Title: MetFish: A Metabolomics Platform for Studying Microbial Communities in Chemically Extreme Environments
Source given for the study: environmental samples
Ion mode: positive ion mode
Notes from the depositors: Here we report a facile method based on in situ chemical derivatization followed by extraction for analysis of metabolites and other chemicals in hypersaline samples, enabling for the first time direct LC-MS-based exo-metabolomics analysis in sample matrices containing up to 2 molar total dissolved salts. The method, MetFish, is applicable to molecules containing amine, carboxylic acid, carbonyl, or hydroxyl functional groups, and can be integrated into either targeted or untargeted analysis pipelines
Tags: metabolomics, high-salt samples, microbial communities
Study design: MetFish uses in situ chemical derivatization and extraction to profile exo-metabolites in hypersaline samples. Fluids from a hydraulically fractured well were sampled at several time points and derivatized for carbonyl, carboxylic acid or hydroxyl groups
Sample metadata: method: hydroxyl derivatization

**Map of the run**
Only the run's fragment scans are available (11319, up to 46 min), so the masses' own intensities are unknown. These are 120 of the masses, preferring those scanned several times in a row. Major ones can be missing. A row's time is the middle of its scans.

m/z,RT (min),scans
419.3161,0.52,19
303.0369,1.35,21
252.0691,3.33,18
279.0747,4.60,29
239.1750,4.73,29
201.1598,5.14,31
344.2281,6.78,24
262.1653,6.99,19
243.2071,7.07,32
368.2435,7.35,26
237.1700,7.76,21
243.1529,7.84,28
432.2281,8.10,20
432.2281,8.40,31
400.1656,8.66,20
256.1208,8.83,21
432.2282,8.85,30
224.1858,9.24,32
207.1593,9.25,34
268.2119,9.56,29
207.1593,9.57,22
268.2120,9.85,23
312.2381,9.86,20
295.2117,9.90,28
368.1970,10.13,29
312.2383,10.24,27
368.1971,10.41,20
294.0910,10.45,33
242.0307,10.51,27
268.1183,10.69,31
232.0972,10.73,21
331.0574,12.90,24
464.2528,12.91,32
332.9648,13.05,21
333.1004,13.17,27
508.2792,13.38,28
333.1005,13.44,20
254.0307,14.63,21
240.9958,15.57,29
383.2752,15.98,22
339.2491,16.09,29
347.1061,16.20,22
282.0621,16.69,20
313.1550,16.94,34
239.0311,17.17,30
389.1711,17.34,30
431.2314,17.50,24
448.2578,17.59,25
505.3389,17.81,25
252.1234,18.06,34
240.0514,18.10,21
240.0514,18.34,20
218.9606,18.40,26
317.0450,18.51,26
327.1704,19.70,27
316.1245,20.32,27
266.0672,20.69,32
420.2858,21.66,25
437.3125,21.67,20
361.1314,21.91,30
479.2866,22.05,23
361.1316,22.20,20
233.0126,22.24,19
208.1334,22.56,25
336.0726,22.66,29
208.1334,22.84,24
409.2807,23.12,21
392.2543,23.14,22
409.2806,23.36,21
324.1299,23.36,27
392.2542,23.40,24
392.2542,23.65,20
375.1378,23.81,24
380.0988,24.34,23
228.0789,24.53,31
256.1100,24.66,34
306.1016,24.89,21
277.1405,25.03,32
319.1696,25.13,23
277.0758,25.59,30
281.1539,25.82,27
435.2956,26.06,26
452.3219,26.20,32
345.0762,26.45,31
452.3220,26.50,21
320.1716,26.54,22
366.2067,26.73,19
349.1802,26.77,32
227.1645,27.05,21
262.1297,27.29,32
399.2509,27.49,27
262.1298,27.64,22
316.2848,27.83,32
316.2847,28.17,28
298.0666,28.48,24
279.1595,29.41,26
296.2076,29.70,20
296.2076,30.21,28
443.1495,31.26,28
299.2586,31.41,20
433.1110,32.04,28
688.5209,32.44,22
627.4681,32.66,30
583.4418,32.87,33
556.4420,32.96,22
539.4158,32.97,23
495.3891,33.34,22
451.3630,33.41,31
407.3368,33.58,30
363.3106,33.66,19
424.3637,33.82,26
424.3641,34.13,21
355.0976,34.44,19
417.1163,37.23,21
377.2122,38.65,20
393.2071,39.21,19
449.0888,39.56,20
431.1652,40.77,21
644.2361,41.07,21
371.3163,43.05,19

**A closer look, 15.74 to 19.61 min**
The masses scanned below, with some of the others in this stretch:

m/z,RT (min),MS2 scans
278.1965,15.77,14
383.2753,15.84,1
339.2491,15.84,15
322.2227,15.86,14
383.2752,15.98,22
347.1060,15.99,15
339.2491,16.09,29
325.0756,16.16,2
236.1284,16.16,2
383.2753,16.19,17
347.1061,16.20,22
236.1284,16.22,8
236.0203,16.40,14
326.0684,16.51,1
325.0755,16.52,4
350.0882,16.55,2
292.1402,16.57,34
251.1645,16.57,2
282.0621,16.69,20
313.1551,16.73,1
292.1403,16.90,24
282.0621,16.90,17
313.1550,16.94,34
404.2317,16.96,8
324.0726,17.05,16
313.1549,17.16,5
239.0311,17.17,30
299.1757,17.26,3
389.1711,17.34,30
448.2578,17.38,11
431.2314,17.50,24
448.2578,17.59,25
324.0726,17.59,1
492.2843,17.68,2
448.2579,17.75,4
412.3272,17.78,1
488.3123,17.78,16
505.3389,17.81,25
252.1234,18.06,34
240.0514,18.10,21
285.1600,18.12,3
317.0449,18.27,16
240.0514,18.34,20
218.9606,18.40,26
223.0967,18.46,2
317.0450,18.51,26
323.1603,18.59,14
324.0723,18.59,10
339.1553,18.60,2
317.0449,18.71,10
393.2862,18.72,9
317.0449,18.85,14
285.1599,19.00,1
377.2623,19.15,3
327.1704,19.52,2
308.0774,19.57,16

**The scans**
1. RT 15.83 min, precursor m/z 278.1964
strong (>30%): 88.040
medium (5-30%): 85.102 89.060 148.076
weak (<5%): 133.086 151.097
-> Composition C13H28NO5+; not identified further. Likely class: Carboxylic acids and derivatives.
Peak formulas, by exact mass:
85.102: C6H13+
88.040: C3H6NO2+
89.060: C4H9O2+
148.076: C9H10NO+

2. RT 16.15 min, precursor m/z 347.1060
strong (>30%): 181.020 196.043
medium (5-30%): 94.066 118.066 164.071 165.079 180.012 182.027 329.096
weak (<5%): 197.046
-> C17H19N2O4S+; most likely C17H18N2O4S as [M+H]+. No structure assigned.
Peak formulas, by exact mass:
94.066: C6H8N+
118.066: C8H8N+
164.071: C9H10NO2+
180.012: C8H6NO2S+
181.020: C8H7NO2S+•
182.027: C8H8NO2S+
196.043: C9H10NO2S+
329.096: C17H17N2O3S+ (H2O lost)

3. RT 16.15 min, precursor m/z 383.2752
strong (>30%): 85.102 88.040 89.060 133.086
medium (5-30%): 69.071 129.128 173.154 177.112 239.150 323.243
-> C17H39N2O7+; most likely C17H35NO7 as [M+NH4]+. No structure assigned.
Peak formulas, by exact mass:
69.071: C5H9+
85.102: C6H13+
88.040: C3H6NO2+
89.060: C4H9O2+
129.128: C8H17O+
133.086: C6H13O3+
173.154: C10H21O2+
177.112: C8H17O4+
239.150: C10H23O6+
Candidates for C17H35NO7 [M+NH4]+, with the chance of each:
CCCCCCOCCOCCOCCOCCOCCOC(N)=O (in silico) 0.20
none of these 0.80

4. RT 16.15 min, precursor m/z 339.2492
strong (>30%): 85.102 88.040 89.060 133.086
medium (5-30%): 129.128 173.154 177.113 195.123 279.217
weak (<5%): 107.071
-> C15H35N2O6+; most likely C15H31NO6 as [M+NH4]+. No structure assigned.
Peak formulas, by exact mass:
85.102: C6H13+
88.040: C3H6NO2+
89.060: C4H9O2+
107.071: C4H11O3+
129.128: C8H17O+
133.086: C6H13O3+
173.154: C10H21O2+
177.113: C8H17O4+
195.123: C8H19O5+
279.217: C14H31O5+ (CH4N2O lost)
Candidates for C15H31NO6 [M+NH4]+, with the chance of each:
CCCCCCOCCOCCOCCOCCOC(N)=O (in silico) 0.21
none of these 0.79

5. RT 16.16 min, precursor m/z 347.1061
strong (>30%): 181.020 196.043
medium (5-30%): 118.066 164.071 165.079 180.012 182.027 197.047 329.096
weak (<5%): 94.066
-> C17H19N2O4S+; most likely C17H18N2O4S as [M+H]+. No structure assigned.
Peak formulas, by exact mass:
118.066: C8H8N+
164.071: C9H10NO2+
180.012: C8H6NO2S+
181.020: C8H7NO2S+•
182.027: C8H8NO2S+
196.043: C9H10NO2S+
329.096: C17H17N2O3S+ (H2O lost)

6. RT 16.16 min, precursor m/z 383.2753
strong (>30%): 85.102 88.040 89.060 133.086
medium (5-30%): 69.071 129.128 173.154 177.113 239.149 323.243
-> C17H39N2O7+; most likely C17H35NO7 as [M+NH4]+. No structure assigned.
Peak formulas, by exact mass:
69.071: C5H9+
85.102: C6H13+
88.040: C3H6NO2+
89.060: C4H9O2+
129.128: C8H17O+
133.086: C6H13O3+
173.154: C10H21O2+
177.113: C8H17O4+
239.149: C10H23O6+
323.243: C16H35O6+ (CH4N2O lost)
Candidates for C17H35NO7 [M+NH4]+, with the chance of each:
CCCCCCOCCOCCOCCOCCOCCOC(N)=O (in silico) 0.20
none of these 0.80

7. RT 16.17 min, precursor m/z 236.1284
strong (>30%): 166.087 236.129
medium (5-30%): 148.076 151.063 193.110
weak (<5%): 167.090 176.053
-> C13H18NO3+; most likely C13H17NO3 as [M+H]+. No structure assigned.
Peak formulas, by exact mass:
148.076: C9H10NO+ (C4H8O2 lost)
151.063: C8H9NO2+•
166.087: C9H12NO2+ (C4H6O lost)
236.129: precursor
Candidates for C13H17NO3 [M+H]+, with the chance of each:
CN(C)c1ccc(C(=O)OCC=CCO)cc1 (in silico) 0.09
CC(=O)C(C)OC(=O)c1ccc(N(C)C)cc1 (in silico) 0.03
none of these 0.88

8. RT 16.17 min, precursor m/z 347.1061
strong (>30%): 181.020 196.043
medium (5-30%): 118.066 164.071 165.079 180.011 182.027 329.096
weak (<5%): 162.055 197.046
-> C17H19N2O4S+; most likely C17H18N2O4S as [M+H]+. No structure assigned.
Peak formulas, by exact mass:
118.066: C8H8N+
162.055: C9H8NO2+
164.071: C9H10NO2+
181.020: C8H7NO2S+•
182.027: C8H8NO2S+
196.043: C9H10NO2S+
329.096: C17H17N2O3S+ (H2O lost)

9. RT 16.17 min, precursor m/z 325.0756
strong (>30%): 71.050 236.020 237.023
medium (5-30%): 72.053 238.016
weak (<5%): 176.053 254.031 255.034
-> By mass alone: 71.050 C4H7O+. Formula candidates: C10H14N4NaO7+, score 0.61. Top candidate: [M+Na]+ of C10H14N4O7.

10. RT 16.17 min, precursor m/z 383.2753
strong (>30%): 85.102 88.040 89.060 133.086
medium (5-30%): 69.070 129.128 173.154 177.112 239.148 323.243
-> C17H39N2O7+; most likely C17H35NO7 as [M+NH4]+. No structure assigned.
Peak formulas, by exact mass:
69.070: C5H9+
85.102: C6H13+
88.040: C3H6NO2+
89.060: C4H9O2+
129.128: C8H17O+
133.086: C6H13O3+
173.154: C10H21O2+
177.112: C8H17O4+
Candidates for C17H35NO7 [M+NH4]+, with the chance of each:
CCCCCCOCCOCCOCCOCCOCCOC(N)=O (in silico) 0.20
none of these 0.80

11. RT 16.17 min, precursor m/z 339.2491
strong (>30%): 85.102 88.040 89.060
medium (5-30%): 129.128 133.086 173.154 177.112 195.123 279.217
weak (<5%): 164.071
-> C15H35N2O6+; most likely C15H31NO6 as [M+NH4]+. No structure assigned.
Peak formulas, by exact mass:
85.102: C6H13+
88.040: C3H6NO2+
89.060: C4H9O2+
129.128: C8H17O+
133.086: C6H13O3+
164.071: C9H10NO2+
173.154: C10H21O2+
177.112: C8H17O4+
195.123: C8H19O5+
279.217: C14H31O5+ (CH4N2O lost)
Candidates for C15H31NO6 [M+NH4]+, with the chance of each:
CCCCCCOCCOCCOCCOCCOC(N)=O (in silico) 0.21
none of these 0.79

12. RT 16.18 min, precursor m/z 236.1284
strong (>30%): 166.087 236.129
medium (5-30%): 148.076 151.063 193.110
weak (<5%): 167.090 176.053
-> C13H18NO3+; most likely C13H17NO3 as [M+H]+. No structure assigned.
Peak formulas, by exact mass:
148.076: C9H10NO+ (C4H8O2 lost)
151.063: C8H9NO2+•
166.087: C9H12NO2+ (C4H6O lost)
236.129: precursor
Candidates for C13H17NO3 [M+H]+, with the chance of each:
CN(C)c1ccc(C(=O)OCC=CCO)cc1 (in silico) 0.09
CC(=O)C(C)OC(=O)c1ccc(N(C)C)cc1 (in silico) 0.03
none of these 0.88

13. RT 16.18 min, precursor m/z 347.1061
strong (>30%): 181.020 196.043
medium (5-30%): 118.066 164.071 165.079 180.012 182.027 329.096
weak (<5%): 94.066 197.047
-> C17H19N2O4S+; most likely C17H18N2O4S as [M+H]+. No structure assigned.
Peak formulas, by exact mass:
94.066: C6H8N+
118.066: C8H8N+
164.071: C9H10NO2+
180.012: C8H6NO2S+
181.020: C8H7NO2S+•
182.027: C8H8NO2S+
196.043: C9H10NO2S+
329.096: C17H17N2O3S+ (H2O lost)

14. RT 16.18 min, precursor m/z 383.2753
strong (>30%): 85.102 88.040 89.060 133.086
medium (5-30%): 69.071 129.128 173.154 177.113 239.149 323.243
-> C17H39N2O7+; most likely C17H35NO7 as [M+NH4]+. No structure assigned.
Peak formulas, by exact mass:
69.071: C5H9+
85.102: C6H13+
88.040: C3H6NO2+
89.060: C4H9O2+
129.128: C8H17O+
133.086: C6H13O3+
173.154: C10H21O2+
177.113: C8H17O4+
239.149: C10H23O6+
Candidates for C17H35NO7 [M+NH4]+, with the chance of each:
CCCCCCOCCOCCOCCOCCOCCOC(N)=O (in silico) 0.20
none of these 0.80

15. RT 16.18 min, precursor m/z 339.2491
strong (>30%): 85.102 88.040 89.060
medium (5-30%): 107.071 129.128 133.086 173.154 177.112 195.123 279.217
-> C15H35N2O6+; most likely C15H31NO6 as [M+NH4]+. No structure assigned.
Peak formulas, by exact mass:
85.102: C6H13+
88.040: C3H6NO2+
89.060: C4H9O2+
107.071: C4H11O3+
129.128: C8H17O+
133.086: C6H13O3+
173.154: C10H21O2+
177.112: C8H17O4+
195.123: C8H19O5+
279.217: C14H31O5+ (CH4N2O lost)
Candidates for C15H31NO6 [M+NH4]+, with the chance of each:
CCCCCCOCCOCCOCCOCCOC(N)=O (in silico) 0.21
none of these 0.79

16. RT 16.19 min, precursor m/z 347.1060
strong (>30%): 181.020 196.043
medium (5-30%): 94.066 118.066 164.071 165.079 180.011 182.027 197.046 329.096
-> C17H19N2O4S+; most likely C17H18N2O4S as [M+H]+. No structure assigned.
Peak formulas, by exact mass:
94.066: C6H8N+
118.066: C8H8N+
164.071: C9H10NO2+
180.011: C8H6NO2S+
181.020: C8H7NO2S+•
182.027: C8H8NO2S+
196.043: C9H10NO2S+
329.096: C17H17N2O3S+ (H2O lost)

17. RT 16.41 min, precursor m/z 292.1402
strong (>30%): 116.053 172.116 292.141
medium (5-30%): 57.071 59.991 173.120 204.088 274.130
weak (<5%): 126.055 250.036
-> Composition C13H26NO2S2+; not identified further.
Peak formulas, by exact mass:
57.071: C4H9+
59.991: CH2NS+
116.053: C5H10NS+
172.116: C9H18NS+
204.088: C9H18NS2+ (C4H8O2 lost)
274.130: C13H24NOS2+ (H2O lost)
292.141: precursor

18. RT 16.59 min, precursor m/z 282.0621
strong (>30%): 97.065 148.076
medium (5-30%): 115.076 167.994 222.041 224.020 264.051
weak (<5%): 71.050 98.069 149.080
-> C13H16NO2S2+; most likely C13H15NO2S2 as [M+H]+. No structure assigned. Likely class: Benzothiazoles.
Peak formulas, by exact mass:
97.065: C6H9O+
115.076: C6H11O2+
148.076: C9H10NO+
167.994: C7H6NS2+
222.041: C11H12NS2+ (C2H4O2 lost)
224.020: C10H10NOS2+ (C3H6O lost)
Candidates for C13H15NO2S2 [M+H]+, with the chance of each:
CC(=O)CC(O)CCSc1nc2ccccc2s1 (in silico) 0.07
CC(=O)CC(C)(O)CSc1nc2ccccc2s1 (in silico) 0.05
none of these 0.88

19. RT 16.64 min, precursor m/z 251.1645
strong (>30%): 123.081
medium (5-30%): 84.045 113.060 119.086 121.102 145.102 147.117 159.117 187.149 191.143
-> Composition C15H23O3+; not identified further.
Peak formulas, by exact mass:
113.060: C6H9O2+
119.086: C9H11+
121.102: C9H13+
123.081: C8H11O+
145.102: C11H13+
147.117: C11H15+
159.117: C12H15+ (C3H8O3 lost)
187.149: C14H19+ (CH2O2 + H2O lost)
191.143: C13H19O+ (C2H4O2 lost)

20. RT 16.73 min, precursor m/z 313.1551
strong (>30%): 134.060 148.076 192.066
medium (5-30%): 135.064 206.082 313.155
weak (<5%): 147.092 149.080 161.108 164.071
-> C18H21N2O3+; most likely C18H20N2O3 as [M+H]+. No structure assigned.
Peak formulas, by exact mass:
134.060: C8H8NO+
147.092: C9H11N2+
148.076: C9H10NO+
161.108: C10H13N2+
164.071: C9H10NO2+
192.066: C10H10NO3+
206.082: C11H12NO3+
313.155: precursor
Candidates for C18H20N2O3 [M+H]+, with the chance of each:
[4-(dimethylamino)benzoyl] 4-(dimethylamino)benzoate, CN(C)c1ccc(C(=O)OC(=O)c2ccc(N(C)C)cc2)cc1 0.08
CN(C)c1ccc(C(=O)N(C)c2ccc3c(c2)OCCO3)cc1 0.04
none of these 0.88

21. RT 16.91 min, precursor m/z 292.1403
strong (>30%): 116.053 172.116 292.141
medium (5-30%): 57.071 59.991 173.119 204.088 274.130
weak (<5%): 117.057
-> Composition C13H26NO2S2+; not identified further.
Peak formulas, by exact mass:
57.071: C4H9+
59.991: CH2NS+
116.053: C5H10NS+
172.116: C9H18NS+
204.088: C9H18NS2+ (C4H8O2 lost)
274.130: C13H24NOS2+ (H2O lost)
292.141: precursor

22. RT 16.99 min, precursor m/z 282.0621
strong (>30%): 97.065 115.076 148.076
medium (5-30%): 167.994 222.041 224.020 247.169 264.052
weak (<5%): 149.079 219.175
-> C13H16NO2S2+; most likely C13H15NO2S2 as [M+H]+. No structure assigned. Likely class: Benzothiazoles.
Peak formulas, by exact mass:
97.065: C6H9O+
115.076: C6H11O2+
148.076: C9H10NO+
167.994: C7H6NS2+
222.041: C11H12NS2+ (C2H4O2 lost)
224.020: C10H10NOS2+ (C3H6O lost)
264.052: C13H14NOS2+ (H2O lost)
Candidates for C13H15NO2S2 [M+H]+, with the chance of each:
CC(=O)CC(O)CCSc1nc2ccccc2s1 (in silico) 0.07
CC(=O)CC(C)(O)CSc1nc2ccccc2s1 (in silico) 0.05
none of these 0.88

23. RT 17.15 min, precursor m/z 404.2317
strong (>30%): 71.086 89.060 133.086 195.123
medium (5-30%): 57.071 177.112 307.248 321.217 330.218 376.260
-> C16H38NO8S+; most likely C16H34O8S as [M+NH4]+. No structure assigned. Likely class: Organic sulfuric acids and derivatives.
Peak formulas, by exact mass:
57.071: C4H9+
71.086: C5H11+
89.060: C4H9O2+
133.086: C6H13O3+
177.112: C8H17O4+
195.123: C8H19O5+
307.248: C16H35O5+ (H3NO3S lost)
Candidates for C16H34O8S [M+NH4]+, with the chance of each:
CCCCCCCCOCCOCCOCCOCCOS(=O)(=O)O (in silico) 0.20
CCCCC(CC)COCCOCCOCCOCCOS(=O)(=O)O 0.04
none of these 0.76

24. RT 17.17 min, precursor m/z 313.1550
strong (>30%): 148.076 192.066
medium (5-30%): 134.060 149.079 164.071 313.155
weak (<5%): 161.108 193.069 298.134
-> C18H21N2O3+; most likely C18H20N2O3 as [M+H]+. No structure assigned. Likely class: Benzene and substituted derivatives.
Peak formulas, by exact mass:
134.060: C8H8NO+
148.076: C9H10NO+
161.108: C10H13N2+
164.071: C9H10NO2+
192.066: C10H10NO3+
313.155: precursor
Candidates for C18H20N2O3 [M+H]+, with the chance of each:
COC(=O)c1ccc(N(C)C(=O)c2ccc(N(C)C)cc2)cc1 (in silico) 0.10
none of these 0.90

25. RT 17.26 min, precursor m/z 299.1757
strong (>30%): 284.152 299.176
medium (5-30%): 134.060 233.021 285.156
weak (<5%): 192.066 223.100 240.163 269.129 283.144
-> Tentative composition C18H23N2O2+.
Peak formulas, by exact mass:
134.060: C8H8NO+
284.152: C17H20N2O2+•
299.176: precursor

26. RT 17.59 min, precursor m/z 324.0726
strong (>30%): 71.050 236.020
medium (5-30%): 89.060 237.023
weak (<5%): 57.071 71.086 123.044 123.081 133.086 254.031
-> Formula candidates: C14H14NO8+, score 0.72; C9H19NNaO8S+, score 0.18; C15H18NO3S2+, score 0.10. Top candidate: [M+H]+ of C14H13NO8. Under C14H14NO8+: assigned product ions: 254.031 C10H8NO7+, 236.020 C10H6NO6+, 89.060 C4H9O2+, 71.050 C4H7O+, 57.071 C4H9+.

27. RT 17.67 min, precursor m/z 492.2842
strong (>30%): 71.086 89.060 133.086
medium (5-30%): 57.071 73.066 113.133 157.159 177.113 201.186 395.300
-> Tentatively CCCCCCCCOCCOCCOCCOCCOCCOCCOS(=O)(=O)O or a related isomer (C20H42O10S, [M+NH4]+). Likely class: Organic sulfuric acids and derivatives.
Peak formulas, by exact mass:
57.071: C4H9+
71.086: C5H11+
73.066: C4H9O+
89.060: C4H9O2+
113.133: C8H17+
133.086: C6H13O3+
157.159: C10H21O+
177.113: C8H17O4+
201.186: C12H25O2+
Candidates for C20H42O10S [M+NH4]+, with the chance of each:
CCCCCCCCOCCOCCOCCOCCOCCOCCOS(=O)(=O)O 0.42
none of these 0.58

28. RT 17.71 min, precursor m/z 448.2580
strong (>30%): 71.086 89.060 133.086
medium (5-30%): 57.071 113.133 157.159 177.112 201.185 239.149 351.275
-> Tentatively CCCCCCCCOCCOCCOCCOCCOCCOS(=O)(=O)O or a related isomer (C18H38O9S, [M+NH4]+). Likely class: Organic sulfuric acids and derivatives.
Peak formulas, by exact mass:
57.071: C4H9+
71.086: C5H11+
89.060: C4H9O2+
113.133: C8H17+
133.086: C6H13O3+
157.159: C10H21O+
177.112: C8H17O4+
201.185: C12H25O2+
239.149: C10H23O6+
351.275: C18H39O6+ (H3NO3S lost)
Candidates for C18H38O9S [M+NH4]+, with the chance of each:
CCCCCCCCOCCOCCOCCOCCOCCOS(=O)(=O)O 0.36
none of these 0.64

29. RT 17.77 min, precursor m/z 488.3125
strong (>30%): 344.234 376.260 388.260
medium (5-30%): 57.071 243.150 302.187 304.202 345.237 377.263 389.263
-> Tentative composition C27H42N3O5+.
Peak formulas, by exact mass:
57.071: C4H9+
243.150: C15H19N2O+
302.187: C17H24N3O2+
344.234: C20H30N3O2+
376.260: C21H34N3O3+
388.260: C22H34N3O3+

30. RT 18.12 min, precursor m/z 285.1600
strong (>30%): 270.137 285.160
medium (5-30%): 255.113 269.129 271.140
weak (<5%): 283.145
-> C17H21N2O2+; most likely C17H20N2O2 as [M+H]+. No structure assigned. A better scan would help confirm this.
Peak formulas, by exact mass:
255.113: C15H15N2O2+ (C2H6 lost)
269.129: C16H17N2O2+ (CH4 lost)
270.137: C16H18N2O2+•
285.160: precursor

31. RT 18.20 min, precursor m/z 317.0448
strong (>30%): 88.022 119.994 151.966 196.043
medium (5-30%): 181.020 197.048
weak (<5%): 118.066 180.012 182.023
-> Formula candidates: C11H13N2O7S+, score 0.49.

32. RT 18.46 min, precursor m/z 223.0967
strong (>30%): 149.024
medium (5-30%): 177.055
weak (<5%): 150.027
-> [M+H]+ of C12H14O4, probably Diethyl phthalate, CCOC(=O)c1ccccc1C(=O)OCC. A better scan would help confirm this.
Peak formulas, by exact mass:
149.024: C8H5O3+ (C4H10O lost)
177.055: C10H9O3+ (C2H6O lost)
Candidates for C12H14O4 [M+H]+, with the chance of each:
Diethyl phthalate, CCOC(=O)c1ccccc1C(=O)OCC 0.80
none of these 0.20

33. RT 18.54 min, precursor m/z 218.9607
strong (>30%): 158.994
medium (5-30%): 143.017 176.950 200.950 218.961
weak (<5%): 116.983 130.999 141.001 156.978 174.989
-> Tentative composition C7H7O2S3+.
Peak formulas, by exact mass:
116.983: C4H5S2+
130.999: C5H7S2+ (C2O2S lost)
143.017: C6H7O2S+ (CS2 lost)
158.994: C6H7OS2+ (COS lost)
176.950: C5H5OS3+ (C2H2O lost)
200.950: C7H5OS3+ (H2O lost)
218.961: precursor
Candidates for C7H6O2S3 [M+H]+, with the chance of each:
CC(=O)c1sc(=S)sc1C(C)=O (in silico) 0.12
none of these 0.88

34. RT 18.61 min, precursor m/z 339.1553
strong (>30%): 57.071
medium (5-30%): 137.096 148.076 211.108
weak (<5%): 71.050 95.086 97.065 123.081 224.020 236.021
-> Formula candidates: C16H23N2O6+, score 0.54. Top candidate: [M+H]+ of C16H22N2O6. Under C16H23N2O6+: fragment formulas: 211.108 C10H15N2O3+, 148.076 C9H10NO+, 137.096 C9H13O+, 123.081 C8H11O+, 57.071 C4H9+.

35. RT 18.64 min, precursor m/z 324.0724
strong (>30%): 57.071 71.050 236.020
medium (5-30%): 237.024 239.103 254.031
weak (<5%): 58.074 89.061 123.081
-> Tentative composition C15H18NO3S2+.
Peak formulas, by exact mass:
57.071: C4H9+
71.050: C4H7O+
236.020: C11H10NOS2+ (C4H8O2 lost)
254.031: C11H12NO2S2+ (C4H6O lost)

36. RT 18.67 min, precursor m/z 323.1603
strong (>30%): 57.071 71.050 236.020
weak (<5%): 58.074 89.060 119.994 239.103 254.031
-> By mass alone: 71.050 C4H7O+, 57.071 C4H9+.

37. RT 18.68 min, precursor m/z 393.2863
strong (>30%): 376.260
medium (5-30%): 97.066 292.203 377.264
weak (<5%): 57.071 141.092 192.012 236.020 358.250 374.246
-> Tentatively CC(C)(C)C(=O)Nc1cc(NC(=O)C(C)(C)C)cc(NC(=O)C(C)(C)C)c1 or a related isomer (C21H33N3O3, [M+NH4]+). Likely class: Benzene and substituted derivatives.
Peak formulas, by exact mass:
97.066: C6H9O+
292.203: C16H26N3O2+
358.250: C21H32N3O2+ (H2O + NH3 lost)
376.260: C21H34N3O3+ (NH3 lost)
Candidates for C21H33N3O3 [M+NH4]+, with the chance of each:
CC(C)(C)C(=O)Nc1cc(NC(=O)C(C)(C)C)cc(NC(=O)C(C)(C)C)c1 0.38
N-[3,5-bis(2-methylbutanoylamino)phenyl]-2-methylbutanamide, CCC(C)C(=O)Nc1cc(NC(=O)C(C)CC)cc(NC(=O)C(C)CC)c1 0.05
none of these 0.57

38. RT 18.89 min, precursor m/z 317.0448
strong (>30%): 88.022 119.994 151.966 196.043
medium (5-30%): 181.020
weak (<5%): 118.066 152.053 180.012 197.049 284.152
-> Formula candidates: C11H13N2O7S+, score 0.52. Top candidate: [M+H]+ of C11H12N2O7S. Under C11H13N2O7S+: peaks explained: 196.043 C9H10NO2S+, 151.966 C2H2NO5S+, 119.994 C2H2NO5+, 88.022 C3H6NS+.

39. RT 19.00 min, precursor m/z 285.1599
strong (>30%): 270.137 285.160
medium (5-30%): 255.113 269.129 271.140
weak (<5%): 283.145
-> C17H21N2O2+; most likely C17H20N2O2 as [M+H]+. No structure assigned. A better scan would help confirm this.
Peak formulas, by exact mass:
255.113: C15H15N2O2+ (C2H6 lost)
270.137: C16H18N2O2+•
285.160: precursor

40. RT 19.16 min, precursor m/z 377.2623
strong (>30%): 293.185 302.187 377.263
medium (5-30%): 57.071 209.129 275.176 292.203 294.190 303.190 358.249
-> Tentatively CC(C)(C)C(=O)Nc1cc(NC(=O)C(C)(C)C)cc(NC(=O)C(C)(C)C)c1 (C21H33N3O3, [M+H]+). What was isolated is the M+1 isotope of that ion.

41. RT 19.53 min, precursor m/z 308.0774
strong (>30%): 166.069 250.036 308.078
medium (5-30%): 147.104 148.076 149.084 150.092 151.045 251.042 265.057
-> Tentative composition C15H18NO2S2+.
Peak formulas, by exact mass:
148.076: C9H10NO+
150.092: C9H12NO+
166.069: C9H12NS+
250.036: C12H12NOS2+ (C3H6O lost)
308.078: precursor

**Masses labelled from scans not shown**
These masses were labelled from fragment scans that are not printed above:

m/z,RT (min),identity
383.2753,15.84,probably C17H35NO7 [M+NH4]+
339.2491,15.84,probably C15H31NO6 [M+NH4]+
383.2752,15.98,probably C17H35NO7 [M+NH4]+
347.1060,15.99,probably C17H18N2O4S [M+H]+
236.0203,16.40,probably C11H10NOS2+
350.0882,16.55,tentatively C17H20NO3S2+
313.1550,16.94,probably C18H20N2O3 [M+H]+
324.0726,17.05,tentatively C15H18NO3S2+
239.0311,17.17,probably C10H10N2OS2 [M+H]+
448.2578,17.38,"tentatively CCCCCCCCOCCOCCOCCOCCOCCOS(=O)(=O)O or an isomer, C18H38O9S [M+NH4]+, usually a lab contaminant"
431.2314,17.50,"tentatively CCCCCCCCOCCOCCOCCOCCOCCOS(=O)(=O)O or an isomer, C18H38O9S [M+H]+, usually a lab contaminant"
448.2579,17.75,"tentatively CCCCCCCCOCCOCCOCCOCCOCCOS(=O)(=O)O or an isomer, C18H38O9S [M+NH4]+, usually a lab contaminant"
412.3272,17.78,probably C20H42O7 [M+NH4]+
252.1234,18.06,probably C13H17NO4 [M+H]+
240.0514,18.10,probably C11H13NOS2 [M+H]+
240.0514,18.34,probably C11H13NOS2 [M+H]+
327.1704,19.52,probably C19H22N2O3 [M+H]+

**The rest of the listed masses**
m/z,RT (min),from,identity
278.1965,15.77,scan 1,C13H28NO5+
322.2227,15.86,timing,probably [M+H]+ of the molecule that gives 339.2491 (C15H31NO6)
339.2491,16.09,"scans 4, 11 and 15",probably C15H31NO6 [M+NH4]+
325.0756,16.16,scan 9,not assigned
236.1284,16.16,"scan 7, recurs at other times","probably C13H17NO3 [M+H]+ (perhaps background, or a peak's tail)"
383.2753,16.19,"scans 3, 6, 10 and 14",probably C17H35NO7 [M+NH4]+
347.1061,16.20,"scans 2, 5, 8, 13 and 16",probably C17H18N2O4S [M+H]+
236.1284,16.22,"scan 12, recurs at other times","probably C13H17NO3 [M+H]+ (perhaps background, or a peak's tail)"
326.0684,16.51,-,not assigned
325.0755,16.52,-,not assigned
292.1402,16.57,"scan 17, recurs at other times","C13H26NO2S2+ (perhaps background, or a peak's tail)"
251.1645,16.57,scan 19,C15H23O3+
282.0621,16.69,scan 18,probably C13H15NO2S2 [M+H]+
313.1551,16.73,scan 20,probably C18H20N2O3 [M+H]+
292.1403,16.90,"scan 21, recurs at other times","C13H26NO2S2+ (perhaps background, or a peak's tail)"
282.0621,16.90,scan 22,probably C13H15NO2S2 [M+H]+
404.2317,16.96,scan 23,probably C16H34O8S [M+NH4]+
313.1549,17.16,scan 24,probably C18H20N2O3 [M+H]+
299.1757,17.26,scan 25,tentatively C18H23N2O2+
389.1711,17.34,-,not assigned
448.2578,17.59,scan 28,"tentatively CCCCCCCCOCCOCCOCCOCCOCCOS(=O)(=O)O or an isomer, C18H38O9S [M+NH4]+, usually a lab contaminant"
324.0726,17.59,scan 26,not assigned
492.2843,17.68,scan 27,"tentatively CCCCCCCCOCCOCCOCCOCCOCCOCCOS(=O)(=O)O or an isomer, C20H42O10S [M+NH4]+, usually a lab contaminant"
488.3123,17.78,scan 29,tentatively C27H42N3O5+
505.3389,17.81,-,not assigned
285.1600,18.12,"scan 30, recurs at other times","probably C17H20N2O2 [M+H]+ (perhaps background, or a peak's tail)"
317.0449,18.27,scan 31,not assigned
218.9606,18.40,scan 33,tentatively C7H7O2S3+
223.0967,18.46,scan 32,"likely Diethyl phthalate, C12H14O4 [M+H]+, usually a lab contaminant"
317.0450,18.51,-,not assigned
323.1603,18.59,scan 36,not assigned
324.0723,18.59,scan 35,tentatively C15H18NO3S2+
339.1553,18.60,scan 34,not assigned
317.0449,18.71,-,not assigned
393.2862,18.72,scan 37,"tentatively CC(C)(C)C(=O)Nc1cc(NC(=O)C(C)(C)C)cc(NC(=O)C(C)(C)C)c1 or an isomer, C21H33N3O3 [M+NH4]+, usually a lab contaminant"
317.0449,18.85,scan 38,not assigned
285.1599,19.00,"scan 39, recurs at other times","probably C17H20N2O2 [M+H]+ (perhaps background, or a peak's tail)"
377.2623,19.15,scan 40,perhaps an isotope peak of C21H34N3O3+
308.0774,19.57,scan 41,tentatively C15H18NO2S2+

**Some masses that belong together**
- At 15.84 min, 2 masses probably come from one molecule, C15H31NO6: 339.2491 [M+NH4]+ and 322.2227 [M+H]+.